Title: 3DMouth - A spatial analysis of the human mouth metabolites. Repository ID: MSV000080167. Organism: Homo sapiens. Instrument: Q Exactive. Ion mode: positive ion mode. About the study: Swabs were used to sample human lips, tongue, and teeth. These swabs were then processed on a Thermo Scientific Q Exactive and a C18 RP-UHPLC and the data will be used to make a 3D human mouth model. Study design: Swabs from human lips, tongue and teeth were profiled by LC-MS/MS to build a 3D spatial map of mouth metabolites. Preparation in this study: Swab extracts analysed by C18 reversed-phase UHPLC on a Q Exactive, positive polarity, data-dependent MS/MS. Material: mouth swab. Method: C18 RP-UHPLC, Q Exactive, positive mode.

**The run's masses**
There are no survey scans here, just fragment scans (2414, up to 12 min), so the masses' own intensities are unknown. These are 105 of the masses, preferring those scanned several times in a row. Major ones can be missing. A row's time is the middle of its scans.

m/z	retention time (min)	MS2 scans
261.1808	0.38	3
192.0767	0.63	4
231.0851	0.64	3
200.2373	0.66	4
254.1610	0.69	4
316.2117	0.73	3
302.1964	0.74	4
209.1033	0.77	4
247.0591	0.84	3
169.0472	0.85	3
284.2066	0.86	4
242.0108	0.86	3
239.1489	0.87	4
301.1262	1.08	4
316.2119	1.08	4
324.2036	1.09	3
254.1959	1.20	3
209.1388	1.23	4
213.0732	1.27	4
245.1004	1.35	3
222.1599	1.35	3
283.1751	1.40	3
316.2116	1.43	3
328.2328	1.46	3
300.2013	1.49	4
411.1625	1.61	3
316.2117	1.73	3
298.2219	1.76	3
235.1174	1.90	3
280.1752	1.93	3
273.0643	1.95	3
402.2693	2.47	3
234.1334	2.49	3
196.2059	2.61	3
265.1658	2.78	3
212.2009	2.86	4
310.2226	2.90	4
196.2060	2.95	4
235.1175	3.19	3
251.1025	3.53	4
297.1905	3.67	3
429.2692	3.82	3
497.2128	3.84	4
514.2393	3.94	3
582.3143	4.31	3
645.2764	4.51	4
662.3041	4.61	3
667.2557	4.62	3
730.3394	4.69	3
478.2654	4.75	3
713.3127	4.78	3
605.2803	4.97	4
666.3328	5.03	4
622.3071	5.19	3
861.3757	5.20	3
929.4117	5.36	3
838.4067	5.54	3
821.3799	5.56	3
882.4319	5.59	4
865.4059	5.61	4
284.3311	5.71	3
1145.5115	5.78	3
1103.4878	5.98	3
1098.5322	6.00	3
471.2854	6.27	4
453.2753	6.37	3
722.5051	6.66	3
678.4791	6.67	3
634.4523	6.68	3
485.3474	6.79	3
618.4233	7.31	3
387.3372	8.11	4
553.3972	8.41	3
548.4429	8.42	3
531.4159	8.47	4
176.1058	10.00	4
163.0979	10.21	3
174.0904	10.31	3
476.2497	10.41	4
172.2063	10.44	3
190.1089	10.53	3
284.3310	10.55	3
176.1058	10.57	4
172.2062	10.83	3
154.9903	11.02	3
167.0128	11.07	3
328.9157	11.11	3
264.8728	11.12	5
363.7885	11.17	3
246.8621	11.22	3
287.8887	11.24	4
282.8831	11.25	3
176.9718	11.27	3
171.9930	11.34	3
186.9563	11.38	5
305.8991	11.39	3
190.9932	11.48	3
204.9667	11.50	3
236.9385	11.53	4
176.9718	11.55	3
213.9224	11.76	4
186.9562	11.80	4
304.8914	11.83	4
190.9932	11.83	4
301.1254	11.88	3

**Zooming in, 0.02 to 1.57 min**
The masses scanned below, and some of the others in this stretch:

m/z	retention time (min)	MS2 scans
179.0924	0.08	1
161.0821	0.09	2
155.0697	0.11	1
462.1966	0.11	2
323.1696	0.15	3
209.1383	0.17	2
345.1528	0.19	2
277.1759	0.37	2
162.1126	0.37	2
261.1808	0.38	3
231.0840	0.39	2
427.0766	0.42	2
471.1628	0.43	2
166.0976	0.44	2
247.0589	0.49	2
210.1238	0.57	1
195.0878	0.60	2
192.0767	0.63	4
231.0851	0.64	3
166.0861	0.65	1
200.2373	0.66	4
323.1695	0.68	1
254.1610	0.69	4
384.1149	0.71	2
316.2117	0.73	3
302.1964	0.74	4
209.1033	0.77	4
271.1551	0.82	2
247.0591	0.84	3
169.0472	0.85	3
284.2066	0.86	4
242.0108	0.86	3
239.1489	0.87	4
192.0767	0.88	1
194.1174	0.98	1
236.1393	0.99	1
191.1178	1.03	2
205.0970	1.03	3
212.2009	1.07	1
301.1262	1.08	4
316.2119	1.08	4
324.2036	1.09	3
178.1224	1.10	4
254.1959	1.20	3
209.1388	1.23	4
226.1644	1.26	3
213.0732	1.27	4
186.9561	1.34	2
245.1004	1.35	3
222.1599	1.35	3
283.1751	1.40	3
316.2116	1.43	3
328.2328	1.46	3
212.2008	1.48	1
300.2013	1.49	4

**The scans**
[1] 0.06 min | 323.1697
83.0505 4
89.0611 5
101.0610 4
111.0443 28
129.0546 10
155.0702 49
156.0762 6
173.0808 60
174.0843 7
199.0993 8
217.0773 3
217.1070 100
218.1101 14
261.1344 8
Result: Ion formula C14H27O8+; adduct and structure open.
Peak assignments: 261.1344: C12H21O6+; 217.1070: C10H17O5+; 129.0546: C6H9O3+; 111.0443: C6H7O2+; 89.0611: C4H9O2+; 83.0505: C5H7O+

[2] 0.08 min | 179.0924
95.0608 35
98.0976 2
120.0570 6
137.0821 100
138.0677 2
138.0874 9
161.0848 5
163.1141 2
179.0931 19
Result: C8H11N4O+; most likely C8H10N4O as [M+H]+. No structure assigned.
Peak assignments: 179.0931: precursor; 137.0821: C6H9N4+; 120.0570: C6H6N3+; 95.0608: C5H7N2+

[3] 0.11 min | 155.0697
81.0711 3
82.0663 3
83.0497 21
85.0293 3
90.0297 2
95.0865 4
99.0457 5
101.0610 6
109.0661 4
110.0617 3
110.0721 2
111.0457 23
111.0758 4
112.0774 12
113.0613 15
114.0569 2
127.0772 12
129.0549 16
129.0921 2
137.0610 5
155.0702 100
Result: Ion formula C8H11O3+; adduct and structure open. May be an in-source fragment.
Peak assignments: 137.0610: C8H9O2+; 129.0549: C6H9O3+; 127.0772: C7H11O2+; 113.0613: C6H9O2+; 111.0457: C6H7O2+; 109.0661: C7H9O+; 101.0610: C5H9O2+; 99.0457: C5H7O2+; 85.0293: C4H5O2+; 83.0497: C5H7O+; 81.0711: C6H9+

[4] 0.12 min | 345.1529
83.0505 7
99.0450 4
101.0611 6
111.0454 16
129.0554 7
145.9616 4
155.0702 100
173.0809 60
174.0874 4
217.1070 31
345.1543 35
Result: Ion formula C16H25O8+; adduct and structure open.
Peak assignments: 345.1543: precursor; 217.1070: C10H17O5+; 129.0554: C6H9O3+; 111.0454: C6H7O2+; 101.0611: C5H9O2+; 99.0450: C5H7O2+; 83.0505: C5H7O+

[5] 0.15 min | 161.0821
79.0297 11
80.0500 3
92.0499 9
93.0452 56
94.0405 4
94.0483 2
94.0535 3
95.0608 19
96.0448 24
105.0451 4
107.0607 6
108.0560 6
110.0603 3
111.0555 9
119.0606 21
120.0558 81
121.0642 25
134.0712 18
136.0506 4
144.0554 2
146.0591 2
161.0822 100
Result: Ion formula C8H9N4+; adduct and structure open.
Peak assignments: 161.0822: precursor; 134.0712: C7H8N3+; 120.0558: C6H6N3+; 119.0606: C7H7N2+; 108.0560: C5H6N3+; 107.0607: C6H7N2+; 105.0451: C6H5N2+; 95.0608: C5H7N2+; 94.0405: C4H4N3+; 93.0452: C5H5N2+; 92.0499: C6H6N+; 79.0297: C4H3N2+

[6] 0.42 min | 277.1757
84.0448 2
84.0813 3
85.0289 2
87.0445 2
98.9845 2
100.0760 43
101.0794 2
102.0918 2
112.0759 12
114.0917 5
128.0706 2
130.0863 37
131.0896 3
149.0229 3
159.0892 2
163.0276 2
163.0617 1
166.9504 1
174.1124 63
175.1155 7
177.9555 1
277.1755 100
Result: C12H25N2O5+; most likely C12H24N2O5 as [M+H]+. No structure assigned.
Candidates for C12H24N2O5 [M+H]+, with the chance of each: [O-][N+]1(CCOCC[N+]2([O-])CCOCC2)CCOCC1 (in silico), p=0.15; 4-[2-(2-morpholin-4-yloxyethoxy)ethoxy]morpholine, C(CON1CCOCC1)OCCON1CCOCC1, p=0.04; not listed, p=0.81
Peak assignments: 277.1755: precursor; 174.1124: C8H16NO3+; 149.0229: C8H5O3+; 130.0863: C6H12NO2+; 114.0917: C6H12NO+; 112.0759: C6H10NO+; 100.0760: C5H10NO+; 84.0813: C5H10N+

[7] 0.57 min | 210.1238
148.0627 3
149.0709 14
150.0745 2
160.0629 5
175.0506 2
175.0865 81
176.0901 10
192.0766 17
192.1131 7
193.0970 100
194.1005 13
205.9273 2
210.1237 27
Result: C10H16N3O2+; most likely C10H15N3O2 as [M+H]+. No structure assigned.
Peak assignments: 210.1237: precursor; 193.0970: C10H13N2O2+; 192.1131: C10H14N3O+; 175.0865: C10H11N2O+; 149.0709: C8H9N2O+

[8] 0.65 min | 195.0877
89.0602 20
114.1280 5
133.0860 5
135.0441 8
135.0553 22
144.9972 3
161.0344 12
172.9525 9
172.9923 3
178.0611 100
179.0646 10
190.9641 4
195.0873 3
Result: Ion formula C8H11N4O2+; adduct and structure open.
Candidates for C8H10N4O2 [M+H]+, with the chance of each: [3-(carbamoylamino)phenyl]urea, NC(=O)Nc1cccc(NC(N)=O)c1, p=0.38; 3-(2-carbamoylhydrazinyl)benzamide, NC(=O)NNc1cccc(C(N)=O)c1, p=0.04; not listed, p=0.58
Peak assignments: 195.0873: precursor; 178.0611: C8H8N3O2+; 135.0553: C7H7N2O+

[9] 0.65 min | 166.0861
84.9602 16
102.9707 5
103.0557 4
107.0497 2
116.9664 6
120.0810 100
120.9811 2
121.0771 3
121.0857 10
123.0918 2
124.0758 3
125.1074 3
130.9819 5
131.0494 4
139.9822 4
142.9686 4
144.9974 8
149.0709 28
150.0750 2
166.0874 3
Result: Best structure, with high confidence: Phenylalanine, NC(Cc1ccccc1)C(=O)O (C9H11NO2, [M+H]+).
Candidates for C9H11NO2 [M+H]+, with the chance of each: Phenylalanine, NC(Cc1ccccc1)C(=O)O, p=0.91; not listed, p=0.09
Peak assignments: 166.0874: precursor; 120.0810: C8H10N+ phenylalanine immonium; 103.0557: C8H7+

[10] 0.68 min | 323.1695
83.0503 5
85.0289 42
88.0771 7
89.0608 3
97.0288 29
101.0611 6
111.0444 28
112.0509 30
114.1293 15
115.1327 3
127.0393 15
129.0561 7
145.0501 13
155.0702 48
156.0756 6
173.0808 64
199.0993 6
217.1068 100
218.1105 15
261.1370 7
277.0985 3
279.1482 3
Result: Ion formula C14H27O8+; adduct and structure open.
Peak assignments: 261.1370: C12H21O6+; 217.1068: C10H17O5+; 145.0501: C6H9O4+; 129.0561: C6H9O3+; 127.0393: C6H7O3+; 111.0444: C6H7O2+; 101.0611: C5H9O2+; 97.0288: C5H5O2+; 85.0289: C4H5O2+; 83.0503: C5H7O+

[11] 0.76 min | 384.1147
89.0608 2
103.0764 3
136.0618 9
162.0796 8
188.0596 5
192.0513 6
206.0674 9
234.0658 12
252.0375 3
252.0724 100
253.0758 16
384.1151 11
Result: [M+H]+, C14H17N5O8, OC1C(O)C(CO)OC1n1cnc2c(NC(CC(=O)O)C(=O)O)ncnc21, S-N6-succinyladenosine [level 2]

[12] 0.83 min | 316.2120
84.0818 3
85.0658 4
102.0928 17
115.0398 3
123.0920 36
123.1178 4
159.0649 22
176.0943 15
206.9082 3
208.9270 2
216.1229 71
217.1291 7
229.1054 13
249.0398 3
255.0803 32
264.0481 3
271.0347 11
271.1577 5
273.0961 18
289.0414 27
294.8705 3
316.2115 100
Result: C16H30NO5+; most likely C16H29NO5 as [M+H]+. No structure assigned.
Candidates for C16H29NO5 [M+H]+, with the chance of each: COC(=O)CCC(=O)OCCN1C(C)(C)CC(O)CC1(C)C, p=0.37; C=C(CC(=O)OC)OOCCN1C(C)(C)CC(O)CC1(C)C, p=0.04; CC1(C)CC(O)CC(C)(C)N1CCOC(=O)CCCC(=O)O (in silico), p=0.03; not listed, p=0.56
Peak assignments: 316.2115: precursor; 271.1577: C14H23O5+; 229.1054: C11H17O5+; 216.1229: C10H18NO4+; 176.0943: C7H14NO4+; 159.0649: C7H11O4+; 123.1178: C9H15+; 115.0398: C5H7O3+; 102.0928: C5H12NO+; 85.0658: C5H9O+

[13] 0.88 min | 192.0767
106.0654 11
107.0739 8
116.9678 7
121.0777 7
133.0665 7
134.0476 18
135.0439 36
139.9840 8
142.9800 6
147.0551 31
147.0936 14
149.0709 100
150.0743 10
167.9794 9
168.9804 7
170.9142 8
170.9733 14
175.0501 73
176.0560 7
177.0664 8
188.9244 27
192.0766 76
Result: Ion formula C9H10N3O2+; adduct and structure open.
Peak assignments: 192.0766: precursor; 175.0501: C9H7N2O2+; 149.0709: C8H9N2O+; 147.0551: C8H7N2O+; 135.0439: C8H7O2+; 121.0777: C7H9N2+; 106.0654: C7H8N+

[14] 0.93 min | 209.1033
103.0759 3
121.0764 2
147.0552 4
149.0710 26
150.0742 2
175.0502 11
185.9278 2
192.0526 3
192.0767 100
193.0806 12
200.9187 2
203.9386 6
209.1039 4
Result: Ion formula C9H13N4O2+; adduct and structure open.
Candidates, with the chance of each: [3-(carbamoylamino)-4-methylphenyl]urea, Cc1ccc(NC(N)=O)cc1NC(N)=O as [M+H]+, p=0.19; [3-(carbamoylamino)-2-methylphenyl]urea, Cc1c(NC(N)=O)cccc1NC(N)=O as [M+H]+, p=0.06; (3-isocyanato-4-methylphenyl)urea, Cc1ccc(NC(N)=O)cc1N=C=O as [M+NH4]+, p=0.05; not listed, p=0.70
Peak assignments: 209.1039: precursor; 192.0767: C9H10N3O2+; 149.0710: C8H9N2O+

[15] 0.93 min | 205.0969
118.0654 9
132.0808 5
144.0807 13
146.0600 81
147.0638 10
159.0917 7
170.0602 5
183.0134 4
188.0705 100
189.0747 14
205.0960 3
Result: Level 2: Tryptophan | C11H12N2O2 | [M+H]+ | NC(Cc1c[nH]c2ccccc12)C(=O)O Could also be O=C(O)CNCc1c[nH]c2ccccc12.
Peak assignments: 205.0960: precursor; 188.0705: C11H10NO2+; 170.0602: C11H8NO+; 159.0917: C10H11N2+; 146.0600: C9H8NO+; 144.0807: C10H10N+; 132.0808: C9H10N+; 118.0654: C8H8N+

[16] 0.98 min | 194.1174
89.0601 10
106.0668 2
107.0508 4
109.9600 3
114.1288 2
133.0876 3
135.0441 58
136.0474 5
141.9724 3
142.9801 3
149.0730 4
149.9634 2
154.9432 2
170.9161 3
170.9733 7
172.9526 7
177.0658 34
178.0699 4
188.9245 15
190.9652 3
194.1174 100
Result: Ion formula C11H16NO2+; adduct and structure open.
Peak assignments: 194.1174: precursor; 135.0441: C8H7O2+; 107.0508: C7H7O+

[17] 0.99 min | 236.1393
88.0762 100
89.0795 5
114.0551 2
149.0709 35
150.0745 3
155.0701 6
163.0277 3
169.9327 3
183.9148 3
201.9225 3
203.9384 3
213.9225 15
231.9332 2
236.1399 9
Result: C12H18N3O2+; most likely C12H17N3O2 as [M+H]+. No structure assigned.
Candidates for C12H17N3O2 [M+H]+, with the chance of each: N-(3-amino-4-methylphenyl)morpholine-4-carboxamide, Cc1ccc(NC(=O)N2CCOCC2)cc1N, p=0.23; N-(5-amino-2-methylphenyl)morpholine-4-carboxamide, Cc1ccc(N)cc1NC(=O)N1CCOCC1, p=0.05; not listed, p=0.72
Peak assignments: 236.1399: precursor; 149.0709: C8H9N2O+; 88.0762: C4H10NO+

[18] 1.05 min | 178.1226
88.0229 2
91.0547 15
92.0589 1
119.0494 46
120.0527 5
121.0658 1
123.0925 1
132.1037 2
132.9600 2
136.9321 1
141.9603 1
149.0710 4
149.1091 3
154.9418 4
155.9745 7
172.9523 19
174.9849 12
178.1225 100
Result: Ion formula C11H16NO+; adduct and structure open.
Peak assignments: 178.1225: precursor; 119.0494: C8H7O+; 91.0547: C7H7+

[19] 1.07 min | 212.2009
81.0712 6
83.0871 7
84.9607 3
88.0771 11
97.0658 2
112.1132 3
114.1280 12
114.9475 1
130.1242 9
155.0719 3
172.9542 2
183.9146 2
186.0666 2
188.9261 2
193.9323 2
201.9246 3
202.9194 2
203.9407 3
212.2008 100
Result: C13H26NO+; most likely C13H25NO as [M+H]+. No structure assigned.
Candidates for C13H25NO [M+H]+, with the chance of each: N-cyclohexyl-N,4-dimethylpentanamide, CC(C)CCC(=O)N(C)C1CCCCC1, p=0.14; not listed, p=0.86
Peak assignments: 212.2008: precursor; 130.1242: C7H16NO+; 114.1280: C7H16N+; 112.1132: C7H14N+; 97.0658: C6H9O+; 88.0771: C4H10NO+; 83.0871: C6H11+; 81.0712: C6H9+

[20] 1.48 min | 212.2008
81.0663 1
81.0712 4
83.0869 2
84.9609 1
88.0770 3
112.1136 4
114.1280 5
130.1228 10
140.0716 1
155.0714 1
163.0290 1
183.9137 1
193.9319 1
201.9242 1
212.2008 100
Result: C13H26NO+; most likely C13H25NO as [M+H]+. No structure assigned.
Candidates for C13H25NO [M+H]+, with the chance of each: N-cyclohexyl-N,4-dimethylpentanamide, CC(C)CCC(=O)N(C)C1CCCCC1, p=0.11; not listed, p=0.89
Peak assignments: 212.2008: precursor; 130.1228: C7H16NO+; 114.1280: C7H16N+; 112.1136: C7H14N+; 88.0770: C4H10NO+; 83.0869: C6H11+; 81.0712: C6H9+

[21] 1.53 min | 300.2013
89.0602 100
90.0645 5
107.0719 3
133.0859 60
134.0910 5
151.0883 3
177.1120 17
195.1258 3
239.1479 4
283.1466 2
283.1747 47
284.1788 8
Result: Best structure, with high confidence: Hexaethylene glycol, OCCOCCOCCOCCOCCOCCO (C12H26O7, [M+NH4]+).
Candidates for C12H26O7 [M+NH4]+, with the chance of each: Hexaethylene glycol, OCCOCCOCCOCCOCCOCCO, p=0.94; not listed, p=0.06
Peak assignments: 283.1747: C12H27O7+; 239.1479: C10H23O6+; 89.0602: C4H9O2+

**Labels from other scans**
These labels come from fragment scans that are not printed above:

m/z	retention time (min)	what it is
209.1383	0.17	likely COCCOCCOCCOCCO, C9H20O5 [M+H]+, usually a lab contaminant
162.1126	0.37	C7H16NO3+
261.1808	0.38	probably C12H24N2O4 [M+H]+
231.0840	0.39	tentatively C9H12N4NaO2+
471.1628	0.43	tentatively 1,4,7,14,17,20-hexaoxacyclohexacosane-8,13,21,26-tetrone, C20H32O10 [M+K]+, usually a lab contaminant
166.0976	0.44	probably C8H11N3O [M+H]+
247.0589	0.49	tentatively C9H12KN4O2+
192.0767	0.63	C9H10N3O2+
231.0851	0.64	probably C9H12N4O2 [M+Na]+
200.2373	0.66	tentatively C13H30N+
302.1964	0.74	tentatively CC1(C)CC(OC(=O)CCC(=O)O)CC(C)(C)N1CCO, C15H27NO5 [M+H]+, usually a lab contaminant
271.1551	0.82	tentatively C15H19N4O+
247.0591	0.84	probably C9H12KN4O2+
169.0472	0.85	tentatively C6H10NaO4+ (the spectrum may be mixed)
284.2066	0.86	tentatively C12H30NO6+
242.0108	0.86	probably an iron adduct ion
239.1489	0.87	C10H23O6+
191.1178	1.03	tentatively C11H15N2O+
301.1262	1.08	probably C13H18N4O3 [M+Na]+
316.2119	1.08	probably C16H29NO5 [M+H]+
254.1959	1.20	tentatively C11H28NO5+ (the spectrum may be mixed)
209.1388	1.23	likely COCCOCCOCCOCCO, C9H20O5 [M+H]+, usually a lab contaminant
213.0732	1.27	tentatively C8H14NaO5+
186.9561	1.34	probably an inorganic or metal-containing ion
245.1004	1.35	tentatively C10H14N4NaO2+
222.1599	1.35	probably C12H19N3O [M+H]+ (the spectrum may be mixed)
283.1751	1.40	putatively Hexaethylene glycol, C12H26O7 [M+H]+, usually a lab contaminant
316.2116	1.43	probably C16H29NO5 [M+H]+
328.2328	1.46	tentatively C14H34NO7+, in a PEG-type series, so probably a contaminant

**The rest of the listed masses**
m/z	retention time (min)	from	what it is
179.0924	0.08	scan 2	probably C8H10N4O [M+H]+
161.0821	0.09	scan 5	C8H9N4+
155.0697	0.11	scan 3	C8H11O3+
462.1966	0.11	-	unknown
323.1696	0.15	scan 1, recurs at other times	C14H27O8+ (perhaps background, or a peak's tail)
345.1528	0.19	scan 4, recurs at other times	C16H25O8+ (perhaps background, or a peak's tail)
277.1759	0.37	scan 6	probably C12H24N2O5 [M+H]+
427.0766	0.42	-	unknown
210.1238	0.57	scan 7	probably C10H15N3O2 [M+H]+
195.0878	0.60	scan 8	C8H11N4O2+
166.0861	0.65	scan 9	Phenylalanine, C9H11NO2 [M+H]+
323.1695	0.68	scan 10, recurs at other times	C14H27O8+ (perhaps background, or a peak's tail)
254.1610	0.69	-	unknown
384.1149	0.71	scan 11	putatively S-N6-succinyladenosine, C14H17N5O8 [M+H]+
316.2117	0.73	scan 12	probably C16H29NO5 [M+H]+
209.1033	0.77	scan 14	C9H13N4O2+
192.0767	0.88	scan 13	C9H10N3O2+
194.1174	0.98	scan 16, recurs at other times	C11H16NO2+ (perhaps background, or a peak's tail)
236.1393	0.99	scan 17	probably C12H17N3O2 [M+H]+
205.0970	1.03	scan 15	putatively Tryptophan or an isomer, C11H12N2O2 [M+H]+
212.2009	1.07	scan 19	probably C13H25NO [M+H]+
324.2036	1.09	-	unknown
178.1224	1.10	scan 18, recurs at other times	C11H16NO+ (perhaps background, or a peak's tail)
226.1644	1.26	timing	probably [M+NH4]+ of the molecule that gives 209.1388 (likely COCCOCCOCCOCCO), usually a lab contaminant
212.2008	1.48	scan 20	probably C13H25NO [M+H]+
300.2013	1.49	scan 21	Hexaethylene glycol, C12H26O7 [M+NH4]+, usually a lab contaminant

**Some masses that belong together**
- At 1.23 min, 2 masses probably come from one molecule, likely COCCOCCOCCOCCO (C9H20O5), usually a lab contaminant: 209.1388 [M+H]+ and 226.1644 [M+NH4]+.